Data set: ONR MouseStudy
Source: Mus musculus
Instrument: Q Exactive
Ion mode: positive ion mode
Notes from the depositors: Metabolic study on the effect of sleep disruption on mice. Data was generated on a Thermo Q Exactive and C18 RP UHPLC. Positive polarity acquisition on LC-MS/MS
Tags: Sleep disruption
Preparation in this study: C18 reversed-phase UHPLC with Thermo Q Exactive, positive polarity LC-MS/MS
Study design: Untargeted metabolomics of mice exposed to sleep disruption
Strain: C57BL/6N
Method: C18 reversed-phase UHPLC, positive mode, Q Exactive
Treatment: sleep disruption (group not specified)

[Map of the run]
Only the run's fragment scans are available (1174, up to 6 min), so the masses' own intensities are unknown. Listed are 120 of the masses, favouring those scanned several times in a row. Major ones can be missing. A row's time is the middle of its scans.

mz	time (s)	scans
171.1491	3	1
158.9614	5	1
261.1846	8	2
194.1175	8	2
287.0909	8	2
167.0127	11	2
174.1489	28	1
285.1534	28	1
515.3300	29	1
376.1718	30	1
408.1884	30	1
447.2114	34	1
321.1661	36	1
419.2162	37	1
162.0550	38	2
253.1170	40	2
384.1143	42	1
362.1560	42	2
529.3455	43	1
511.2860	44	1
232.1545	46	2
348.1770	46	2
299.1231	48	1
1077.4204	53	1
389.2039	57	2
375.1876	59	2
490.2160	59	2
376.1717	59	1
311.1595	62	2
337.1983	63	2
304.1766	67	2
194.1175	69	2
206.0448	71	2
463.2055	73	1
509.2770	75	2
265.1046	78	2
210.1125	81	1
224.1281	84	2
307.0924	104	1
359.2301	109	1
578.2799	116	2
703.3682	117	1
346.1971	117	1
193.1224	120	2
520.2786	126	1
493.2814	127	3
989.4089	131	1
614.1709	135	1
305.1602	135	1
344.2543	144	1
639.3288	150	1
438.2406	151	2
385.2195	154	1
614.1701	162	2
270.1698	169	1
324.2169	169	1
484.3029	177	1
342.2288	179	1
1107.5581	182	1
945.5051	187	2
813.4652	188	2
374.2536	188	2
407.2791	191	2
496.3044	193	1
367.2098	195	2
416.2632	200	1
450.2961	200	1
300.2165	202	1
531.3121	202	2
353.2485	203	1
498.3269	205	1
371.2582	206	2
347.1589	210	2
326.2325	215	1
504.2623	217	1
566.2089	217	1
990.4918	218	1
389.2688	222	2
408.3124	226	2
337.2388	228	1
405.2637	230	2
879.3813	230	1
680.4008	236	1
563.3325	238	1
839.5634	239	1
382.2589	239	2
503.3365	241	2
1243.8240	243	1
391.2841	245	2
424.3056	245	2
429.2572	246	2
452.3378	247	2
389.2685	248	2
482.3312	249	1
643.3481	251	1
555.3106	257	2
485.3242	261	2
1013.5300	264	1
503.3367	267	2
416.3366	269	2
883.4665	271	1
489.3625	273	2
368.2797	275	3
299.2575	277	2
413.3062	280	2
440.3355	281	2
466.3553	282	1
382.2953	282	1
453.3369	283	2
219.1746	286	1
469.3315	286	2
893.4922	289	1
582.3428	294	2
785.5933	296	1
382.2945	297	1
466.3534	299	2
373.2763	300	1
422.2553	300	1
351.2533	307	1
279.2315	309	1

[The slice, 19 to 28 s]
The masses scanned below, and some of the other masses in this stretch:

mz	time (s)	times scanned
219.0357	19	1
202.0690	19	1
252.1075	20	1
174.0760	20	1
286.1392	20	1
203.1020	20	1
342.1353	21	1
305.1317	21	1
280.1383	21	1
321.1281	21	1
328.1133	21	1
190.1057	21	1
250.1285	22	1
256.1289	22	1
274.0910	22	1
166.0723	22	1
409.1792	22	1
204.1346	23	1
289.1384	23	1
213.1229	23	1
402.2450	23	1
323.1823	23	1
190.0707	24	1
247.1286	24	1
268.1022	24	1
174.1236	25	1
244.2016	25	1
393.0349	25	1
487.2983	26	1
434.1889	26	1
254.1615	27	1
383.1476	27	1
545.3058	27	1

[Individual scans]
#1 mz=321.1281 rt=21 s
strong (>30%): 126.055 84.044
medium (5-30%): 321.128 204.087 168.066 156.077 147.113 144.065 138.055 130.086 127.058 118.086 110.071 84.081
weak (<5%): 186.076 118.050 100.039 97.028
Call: Likely formula C12H20N2O8 ([M+H]+, ion C12H21N2O8+).
Peak assignments:
  84.044 C4H6NO+
  84.081 C5H10N+
  97.028 C5H5O2+
  100.039 C4H6NO2+
  118.050 C4H8NO3+
  118.086 C5H12NO2+
  126.055 C6H8NO2+
  130.086 C6H12NO2+
  138.055 C7H8NO2+
  144.065 C6H10NO3+
  147.113 C6H15N2O2+
  168.066 C8H10NO3+
  186.076 C8H12NO4+
  204.087 C8H14NO5+
  321.128 precursor

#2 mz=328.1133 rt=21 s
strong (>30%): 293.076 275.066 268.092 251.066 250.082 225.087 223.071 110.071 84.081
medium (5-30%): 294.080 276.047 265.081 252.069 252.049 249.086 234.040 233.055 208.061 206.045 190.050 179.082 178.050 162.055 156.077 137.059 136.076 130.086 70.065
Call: Reads as metal adduct ion.

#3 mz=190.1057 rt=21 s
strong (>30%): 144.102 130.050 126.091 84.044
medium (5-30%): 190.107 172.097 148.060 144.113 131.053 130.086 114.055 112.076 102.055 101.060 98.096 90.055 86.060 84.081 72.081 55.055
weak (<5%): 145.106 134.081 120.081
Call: Ion formula C8H16NO4+; adduct and structure open.
Peak assignments:
  55.055 C4H7+
  72.081 C4H10N+
  84.044 C4H6NO+
  84.081 C5H10N+
  86.060 C4H8NO+
  90.055 C3H8NO2+
  98.096 C6H12N+ (C2H4O4 lost)
  101.060 C5H9O2+ (C3H7NO2 lost)
  102.055 C4H8NO2+ (C4H8O2 lost)
  112.076 C6H10NO+ (C2H6O3 lost)
  114.055 C5H8NO2+ (C3H8O2 lost)
  126.091 C7H12NO+ (CH2O2 + H2O lost)
  130.050 C5H8NO3+ (C3H8O lost)
  130.086 C6H12NO2+ (C2H4O2 lost)
  134.081 C5H12NO3+ (C3H4O lost)
  144.102 C7H14NO2+ (CH2O2 lost)
  148.060 C5H10NO4+ (C3H6 lost)
  172.097 C8H14NO3+ (H2O lost)
  190.107 precursor

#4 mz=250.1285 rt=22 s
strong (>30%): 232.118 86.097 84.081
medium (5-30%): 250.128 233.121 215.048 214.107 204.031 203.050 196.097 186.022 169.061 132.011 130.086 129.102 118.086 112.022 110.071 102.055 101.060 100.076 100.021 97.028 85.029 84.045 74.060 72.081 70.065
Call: Likely formula C10H19NO6 ([M+H]+, ion C10H20NO6+).
Ranked candidates for C10H19NO6 [M+H]+:
  Conagenin, CC(O)C(C)C(O)C(=O)NC(C)(CO)C(=O)O: 23%
  CC(C)C(NCC(=O)C(O)C(O)CO)C(=O)O: 11%
  something else: 66%
Peak assignments:
  70.065 C4H8N+
  72.081 C4H10N+
  74.060 C3H8NO+
  84.045 C4H6NO+
  84.081 C5H10N+
  85.029 C4H5O2+
  86.097 C5H12N+
  97.028 C5H5O2+
  100.076 C5H10NO+
  101.060 C5H9O2+
  102.055 C4H8NO2+
  118.086 C5H12NO2+
  130.086 C6H12NO2+
  196.097 C10H14NO3+ (3 H2O lost)
  214.107 C10H16NO4+ (2 H2O lost)
  232.118 C10H18NO5+ (H2O lost)
  250.128 precursor

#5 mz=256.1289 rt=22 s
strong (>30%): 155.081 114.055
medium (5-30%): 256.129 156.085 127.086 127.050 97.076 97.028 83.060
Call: Ion formula C11H18N3O4+; adduct and structure open.
Peak assignments:
  83.060 C4H7N2+
  97.028 C5H5O2+
  97.076 C5H9N2+
  114.055 C5H8NO2+
  127.050 C5H7N2O2+
  127.086 C6H11N2O+
  155.081 C7H11N2O2+
  256.129 precursor

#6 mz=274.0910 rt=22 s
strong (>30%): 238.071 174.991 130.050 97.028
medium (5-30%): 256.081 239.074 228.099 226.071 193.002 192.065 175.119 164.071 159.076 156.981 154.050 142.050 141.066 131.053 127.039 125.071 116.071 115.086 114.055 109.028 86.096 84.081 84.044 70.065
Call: Ion formula probably C9H17NNaO7+. This spectrum alone may not be enough to confirm it.
Ranked candidates for C9H17NO7 [M+Na]+:
  CC(NC(C=O)C(O)C(O)C(O)CO)C(=O)O: 40%
  something else: 60%
Peak assignments:
  70.065 C4H8N+
  84.044 C4H6NO+
  84.081 C5H10N+
  86.096 C5H12N+
  97.028 C5H5O2+
  109.028 C6H5O2+
  114.055 C5H8NO2+
  116.071 C5H10NO2+
  127.039 C6H7O3+
  130.050 C5H8NO3+
  142.050 C6H8NO3+
  154.050 C7H8NO3+
  256.081 C9H15NNaO6+ (H2O lost)

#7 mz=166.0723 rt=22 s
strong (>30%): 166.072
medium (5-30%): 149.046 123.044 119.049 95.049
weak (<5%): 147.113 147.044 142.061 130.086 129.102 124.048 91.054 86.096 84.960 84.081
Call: Ion formula probably C6H8N5O+.

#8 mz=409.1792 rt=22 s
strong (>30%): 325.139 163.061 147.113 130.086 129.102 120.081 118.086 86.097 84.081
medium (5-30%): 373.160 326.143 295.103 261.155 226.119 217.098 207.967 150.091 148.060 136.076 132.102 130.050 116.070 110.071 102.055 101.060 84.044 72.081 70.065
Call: Likely formula C16H28N2O10 ([M+H]+, ion C16H29N2O10+). This scan alone may not settle the call.
Peak assignments:
  70.065 C4H8N+
  72.081 C4H10N+
  84.044 C4H6NO+
  84.081 C5H10N+
  86.097 C5H12N+
  101.060 C5H9O2+
  102.055 C4H8NO2+
  116.070 C5H10NO2+
  118.086 C5H12NO2+
  120.081 C8H10N+
  129.102 C6H13N2O+
  130.050 C5H8NO3+
  130.086 C6H12NO2+
  132.102 C6H14NO2+
  136.076 C8H10NO+
  147.113 C6H15N2O2+
  148.060 C5H10NO4+
  150.091 C9H12NO+
  217.098 C12H13N2O2+
  226.119 C12H18O4+•
  295.103 C11H19O9+
  325.139 C15H21N2O6+
  373.160 C16H25N2O8+ (2 H2O lost)

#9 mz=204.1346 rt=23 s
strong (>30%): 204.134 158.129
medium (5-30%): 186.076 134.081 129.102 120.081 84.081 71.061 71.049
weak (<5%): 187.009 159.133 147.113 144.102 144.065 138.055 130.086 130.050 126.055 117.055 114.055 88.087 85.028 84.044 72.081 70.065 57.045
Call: Likely formula C8H17N3O3 ([M+H]+, ion C8H18N3O3+).
Ranked candidates for C8H17N3O3 [M+H]+:
  CN=C(NC)NCCCC(O)C(=O)O (in silico): 19%
  something else: 81%
Peak assignments:
  57.045 C2H5N2+
  70.065 C4H8N+
  71.049 C4H7O+
  71.061 C3H7N2+
  72.081 C4H10N+
  84.044 C4H6NO+
  84.081 C5H10N+
  85.028 C4H5O2+
  88.087 C3H10N3+
  114.055 C5H8NO2+ (C3H10N2O lost)
  117.055 C5H9O3+ (C3H9N3 lost)
  126.055 C6H8NO2+
  129.102 C6H13N2O+ (C2H5NO2 lost)
  130.050 C5H8NO3+ (C3H10N2 lost)
  130.086 C6H12NO2+ (C2H6N2O lost)
  134.081 C5H12NO3+ (C3H6N2 lost)
  144.065 C6H10NO3+ (C2H8N2 lost)
  144.102 C7H14NO2+ (CH4N2O lost)
  147.113 C6H15N2O2+ (C2H3NO lost)
  158.129 C7H16N3O+ (CH2O2 lost)
  204.134 precursor

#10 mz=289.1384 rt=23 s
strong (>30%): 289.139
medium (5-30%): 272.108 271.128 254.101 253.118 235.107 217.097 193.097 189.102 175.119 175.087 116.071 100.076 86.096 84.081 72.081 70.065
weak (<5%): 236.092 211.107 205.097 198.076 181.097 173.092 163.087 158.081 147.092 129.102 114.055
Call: Likely formula C12H20N2O6 ([M+H]+, ion C12H21N2O6+). Class: Diazines. This scan alone may not settle the call.
Peak assignments:
  70.065 C4H8N+
  72.081 C4H10N+
  84.081 C5H10N+
  86.096 C5H12N+
  100.076 C5H10NO+
  114.055 C5H8NO2+
  116.071 C5H10NO2+
  129.102 C6H13N2O+
  147.092 C9H11N2+
  158.081 C7H12NO3+
  163.087 C9H11N2O+
  173.092 C7H13N2O3+
  175.087 C10H11N2O+
  181.097 C9H13N2O2+
  189.102 C11H13N2O+
  193.097 C10H13N2O2+
  198.076 C9H12NO4+ (C3H9NO2 lost)
  205.097 C11H13N2O2+
  211.107 C10H15N2O3+ (C2H6O3 lost)
  217.097 C12H13N2O2+
  235.107 C12H15N2O3+ (3 H2O lost)
  236.092 C12H14NO4+ (2 H2O + NH3 lost)
  253.118 C12H17N2O4+ (2 H2O lost)
  254.101 C12H16NO5+ (H2O + NH3 lost)
  271.128 C12H19N2O5+ (H2O lost)
  289.139 precursor

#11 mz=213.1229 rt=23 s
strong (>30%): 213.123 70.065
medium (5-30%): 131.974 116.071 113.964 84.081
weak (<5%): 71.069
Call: Likely Pro-Pro, O=C(O)C1CCCN1C(=O)C1CCCN1 or a close isomer (C10H16N2O3, [M+H]+).
Peak assignments:
  70.065 C4H8N+
  84.081 C5H10N+
  116.071 C5H10NO2+ (C5H7NO lost)
  213.123 precursor

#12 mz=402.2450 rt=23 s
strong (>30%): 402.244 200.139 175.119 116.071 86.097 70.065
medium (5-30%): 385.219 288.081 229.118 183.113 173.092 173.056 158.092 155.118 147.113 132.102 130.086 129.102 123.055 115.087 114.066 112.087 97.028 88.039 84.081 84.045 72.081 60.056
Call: Likely formula C16H31N7O5 ([M+H]+, ion C16H32N7O5+).
Ranked candidates for C16H31N7O5 [M+H]+:
  Asn-Leu-Arg, CC(C)CC(NC(=O)C(N)CC(N)=O)C(=O)NC(CCCN=C(N)N)C(=O)O: 10%
  asparagylisoleucylarginine, CCC(C)C(NC(=O)C(N)CC(N)=O)C(=O)NC(CCCN=C(N)N)C(=O)O: 7%
  something else: 83%
Peak assignments:
  70.065 C4H8N+
  72.081 C4H10N+
  84.045 C4H6NO+
  84.081 C5H10N+
  86.097 C5H12N+
  88.039 C3H6NO2+
  97.028 C5H5O2+
  112.087 C5H10N3+
  114.066 C4H8N3O+
  115.087 C5H11N2O+
  116.071 C5H10NO2+
  123.055 C6H7N2O+
  129.102 C6H13N2O+
  130.086 C6H12NO2+
  132.102 C6H14NO2+
  147.113 C6H15N2O2+
  155.118 C8H15N2O+
  158.092 C6H12N3O2+
  173.056 C6H9N2O4+
  173.092 C7H13N2O3+
  175.119 C6H15N4O2+
  183.113 C9H15N2O2+
  200.139 C9H18N3O2+
  229.118 C10H17N2O4+
  385.219 C16H29N6O5+ (NH3 lost)
  402.244 precursor

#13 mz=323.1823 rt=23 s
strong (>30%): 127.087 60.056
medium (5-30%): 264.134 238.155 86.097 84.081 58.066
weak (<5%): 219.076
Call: Ion formula probably C14H23N6O3+.
Peak assignments:
  58.066 C3H8N+
  84.081 C5H10N+
  86.097 C5H12N+
  127.087 C6H11N2O+
  219.076 C11H11N2O3+
  238.155 C12H20N3O2+ (C2H3N3O lost)
  264.134 C13H18N3O3+ (CH5N3 lost)

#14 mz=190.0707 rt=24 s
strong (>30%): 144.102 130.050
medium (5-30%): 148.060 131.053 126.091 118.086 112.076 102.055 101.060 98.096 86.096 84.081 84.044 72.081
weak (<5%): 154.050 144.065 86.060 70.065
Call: [M+H]+ of N-acetyl-dl-glutamic acid (C7H11NO5); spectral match. CC(=O)NC(CCC(=O)O)C(=O)O.
Peak assignments:
  70.065 C4H8N+
  72.081 C4H10N+
  84.044 C4H6NO+
  84.081 C5H10N+
  86.060 C4H8NO+
  101.060 C5H9O2+ (C2H3NO3 lost)
  102.055 C4H8NO2+ (C3H4O3 lost)
  112.076 C6H10NO+ (CH2O4 lost)
  118.086 C5H12NO2+ (C2O3 lost)
  130.050 C5H8NO3+ (C2H4O2 lost)
  144.065 C6H10NO3+ (CH2O2 lost)
  148.060 C5H10NO4+ (C2H2O lost)
  154.050 C7H8NO3+ (2 H2O lost)

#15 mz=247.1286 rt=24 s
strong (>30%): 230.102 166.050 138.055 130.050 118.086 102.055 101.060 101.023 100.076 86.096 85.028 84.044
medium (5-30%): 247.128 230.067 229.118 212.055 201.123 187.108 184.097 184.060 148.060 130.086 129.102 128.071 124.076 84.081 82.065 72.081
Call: Likely formula C10H18N2O5 ([M+H]+, ion C10H19N2O5+).
Ranked candidates for C10H18N2O5 [M+H]+:
  2-(5-aminopentanoylamino)pentanedioic acid, NCCCCC(=O)NC(CCC(=O)O)C(=O)O: 16%
  gamma-glutamylvaline, CC(C)C(NC(=O)CCC(N)C(=O)O)C(=O)O: 8%
  something else: 76%
Peak assignments:
  72.081 C4H10N+
  82.065 C5H8N+
  84.044 C4H6NO+
  84.081 C5H10N+
  85.028 C4H5O2+
  86.096 C5H12N+
  100.076 C5H10NO+
  101.023 C4H5O3+
  101.060 C5H9O2+
  102.055 C4H8NO2+
  118.086 C5H12NO2+
  124.076 C7H10NO+
  128.071 C6H10NO2+
  129.102 C6H13N2O+
  130.050 C5H8NO3+
  130.086 C6H12NO2+
  138.055 C7H8NO2+
  148.060 C5H10NO4+ (C5H9NO lost)
  166.050 C8H8NO3+
  184.060 C8H10NO4+
  184.097 C9H14NO3+ (CH5NO2 lost)
  187.108 C8H15N2O3+ (C2H4O2 lost)
  201.123 C9H17N2O3+ (CH2O2 lost)
  229.118 C10H17N2O4+ (H2O lost)
  230.102 C10H16NO5+ (NH3 lost)
  247.128 precursor

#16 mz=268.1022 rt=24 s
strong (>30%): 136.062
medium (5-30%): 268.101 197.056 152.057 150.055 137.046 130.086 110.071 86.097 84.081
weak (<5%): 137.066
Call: Likely Adenosine, Nc1ncnc2c1ncn2C1OC(CO)C(O)C1O (C10H13N5O4, [M+H]+). Class: Purine nucleosides.
Ranked candidates for C10H13N5O4 [M+H]+:
  Adenosine, Nc1ncnc2c1ncn2C1OC(CO)C(O)C1O: 71%
  something else: 29%
Peak assignments:
  84.081 C5H10N+
  110.071 C5H8N3+
  130.086 C6H12NO2+
  136.062 C5H6N5+ protonated adenine
  137.046 C5H5N4O+
  150.055 C8H8NO2+
  152.057 C5H6N5O+
  197.056 C8H9N2O4+ (C2H5N3 lost)
  268.101 precursor

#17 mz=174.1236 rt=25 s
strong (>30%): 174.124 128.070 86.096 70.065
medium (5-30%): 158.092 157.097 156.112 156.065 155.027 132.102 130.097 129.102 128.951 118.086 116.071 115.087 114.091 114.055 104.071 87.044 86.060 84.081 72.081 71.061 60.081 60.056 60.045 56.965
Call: Likely formula C7H15N3O2 ([M+H]+, ion C7H16N3O2+).
Peak assignments:
  60.045 C2H6NO+
  60.081 C3H10N+
  70.065 C4H8N+
  71.061 C3H7N2+
  72.081 C4H10N+
  84.081 C5H10N+ (C2H6N2O2 lost)
  86.060 C4H8NO+ (C3H8N2O lost)
  86.096 C5H12N+ (C2H4N2O2 lost)
  87.044 C4H7O2+ (C3H9N3 lost)
  104.071 C4H10NO2+ (C3H6N2 lost)
  114.055 C5H8NO2+ (C2H8N2 lost)
  114.091 C6H12NO+ (CH4N2O lost)
  115.087 C5H11N2O+ (C2H5NO lost)
  116.071 C5H10NO2+ (C2H6N2 lost)
  118.086 C5H12NO2+ (C2H4N2 lost)
  128.070 C6H10NO2+ (CH6N2 lost)
  129.102 C6H13N2O+ (CH3NO lost)
  130.097 C5H12N3O+ (C2H4O lost)
  132.102 C6H14NO2+ (CH2N2 lost)
  157.097 C7H13N2O2+ (NH3 lost)
  158.092 C6H12N3O2+ (CH4 lost)
  174.124 precursor

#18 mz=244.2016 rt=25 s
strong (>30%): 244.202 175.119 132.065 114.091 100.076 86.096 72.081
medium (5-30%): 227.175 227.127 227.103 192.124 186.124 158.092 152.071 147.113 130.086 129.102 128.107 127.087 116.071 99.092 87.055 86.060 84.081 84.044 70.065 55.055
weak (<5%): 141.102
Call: Ion formula C12H26N3O2+; adduct and structure open.
Peak assignments:
  55.055 C4H7+
  70.065 C4H8N+
  72.081 C4H10N+
  84.044 C4H6NO+
  84.081 C5H10N+
  86.060 C4H8NO+
  86.096 C5H12N+
  87.055 C3H7N2O+
  99.092 C5H11N2+
  100.076 C5H10NO+
  114.091 C6H12NO+
  116.071 C5H10NO2+
  127.087 C6H11N2O+
  128.107 C7H14NO+
  129.102 C6H13N2O+
  130.086 C6H12NO2+
  141.102 C7H13N2O+
  147.113 C6H15N2O2+ (C6H11N lost)
  158.092 C6H12N3O2+ (C6H14 lost)
  186.124 C8H16N3O2+ (C4H10 lost)
  227.175 C12H23N2O2+ (NH3 lost)
  244.202 precursor

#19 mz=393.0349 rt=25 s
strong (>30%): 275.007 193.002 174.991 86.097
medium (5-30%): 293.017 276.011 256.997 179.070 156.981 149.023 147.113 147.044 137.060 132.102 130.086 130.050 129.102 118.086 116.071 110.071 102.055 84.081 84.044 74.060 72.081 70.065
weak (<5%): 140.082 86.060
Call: Low-mass fragments fit 147.113 C6H15N2O2+, 130.050 C5H8NO3+, 118.086 C5H12NO2+, 116.071 C5H10NO2+, 102.055 C4H8NO2+, 86.097 C5H12N+, 84.081 C5H10N+, 84.044 C4H6NO+, 74.060 C3H8NO+, 72.081 C4H10N+, 70.065 C4H8N+. Commonly read as 86.097 (leucine or isoleucine immonium), 84.081 (lysine or pipecolate immonium), though other structures fit. Candidate ion formulas, none certain: C11H13N4O10S+, score 0.14.

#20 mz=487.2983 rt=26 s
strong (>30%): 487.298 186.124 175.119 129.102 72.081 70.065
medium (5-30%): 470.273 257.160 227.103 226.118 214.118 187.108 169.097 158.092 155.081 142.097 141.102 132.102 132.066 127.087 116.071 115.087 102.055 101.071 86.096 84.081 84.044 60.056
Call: Likely formula C20H38N8O6 ([M+H]+, ion C20H39N8O6+).
Ranked candidates for C20H38N8O6 [M+H]+:
  CC(C)C(NC(=O)C(N)CC(N)=O)C(=O)NC(C(=O)NC(CCCNC(=N)N)C(=O)O)C(C)C (in silico): 10%
  CC(C)C(N)C(=O)NC(CC(N)=O)C(=O)NC(C(=O)NC(CCCNC(=N)N)C(=O)O)C(C)C (in silico): 3%
  something else: 87%
Peak assignments:
  70.065 C4H8N+
  72.081 C4H10N+
  84.044 C4H6NO+
  84.081 C5H10N+
  86.096 C5H12N+
  101.071 C4H9N2O+
  102.055 C4H8NO2+
  115.087 C5H11N2O+
  116.071 C5H10NO2+
  127.087 C6H11N2O+
  129.102 C6H13N2O+
  132.066 C5H10NO3+
  132.102 C6H14NO2+
  141.102 C7H13N2O+
  142.097 C6H12N3O+
  155.081 C7H11N2O2+
  158.092 C6H12N3O2+
  169.097 C8H13N2O2+
  175.119 C6H15N4O2+
  186.124 C8H16N3O2+
  187.108 C8H15N2O3+
  214.118 C9H16N3O3+
  226.118 C10H16N3O3+
  257.160 C11H21N4O3+
  470.273 C20H36N7O6+ (NH3 lost)
  487.298 precursor

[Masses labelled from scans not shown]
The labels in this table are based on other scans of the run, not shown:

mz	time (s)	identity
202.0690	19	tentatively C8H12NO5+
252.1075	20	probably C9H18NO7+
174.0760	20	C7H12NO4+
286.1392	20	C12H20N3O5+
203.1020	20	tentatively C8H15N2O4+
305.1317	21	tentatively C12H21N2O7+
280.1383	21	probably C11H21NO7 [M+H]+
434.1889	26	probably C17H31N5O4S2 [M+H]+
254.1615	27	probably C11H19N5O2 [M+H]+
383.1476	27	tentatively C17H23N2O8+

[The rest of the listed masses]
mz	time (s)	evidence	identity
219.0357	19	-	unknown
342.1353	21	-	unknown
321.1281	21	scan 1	probably C12H20N2O8 [M+H]+
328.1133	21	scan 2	probably a metal adduct ion
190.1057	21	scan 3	C8H16NO4+
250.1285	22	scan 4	probably C10H19NO6 [M+H]+
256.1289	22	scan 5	C11H18N3O4+
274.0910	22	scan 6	tentatively C9H17NNaO7+
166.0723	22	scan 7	tentatively C6H8N5O+
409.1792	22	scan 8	probably C16H28N2O10 [M+H]+
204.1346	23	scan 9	probably C8H17N3O3 [M+H]+
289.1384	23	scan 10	probably C12H20N2O6 [M+H]+
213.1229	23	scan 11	likely Pro-Pro or an isomer, C10H16N2O3 [M+H]+
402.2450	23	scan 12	probably C16H31N7O5 [M+H]+
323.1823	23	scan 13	tentatively C14H23N6O3+
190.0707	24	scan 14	putatively N-acetyl-dl-glutamic acid, C7H11NO5 [M+H]+
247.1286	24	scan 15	probably C10H18N2O5 [M+H]+
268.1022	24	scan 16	likely Adenosine, C10H13N5O4 [M+H]+
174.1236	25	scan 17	probably C7H15N3O2 [M+H]+
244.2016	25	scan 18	C12H26N3O2+
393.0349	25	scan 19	unknown
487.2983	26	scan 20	probably C20H38N8O6 [M+H]+
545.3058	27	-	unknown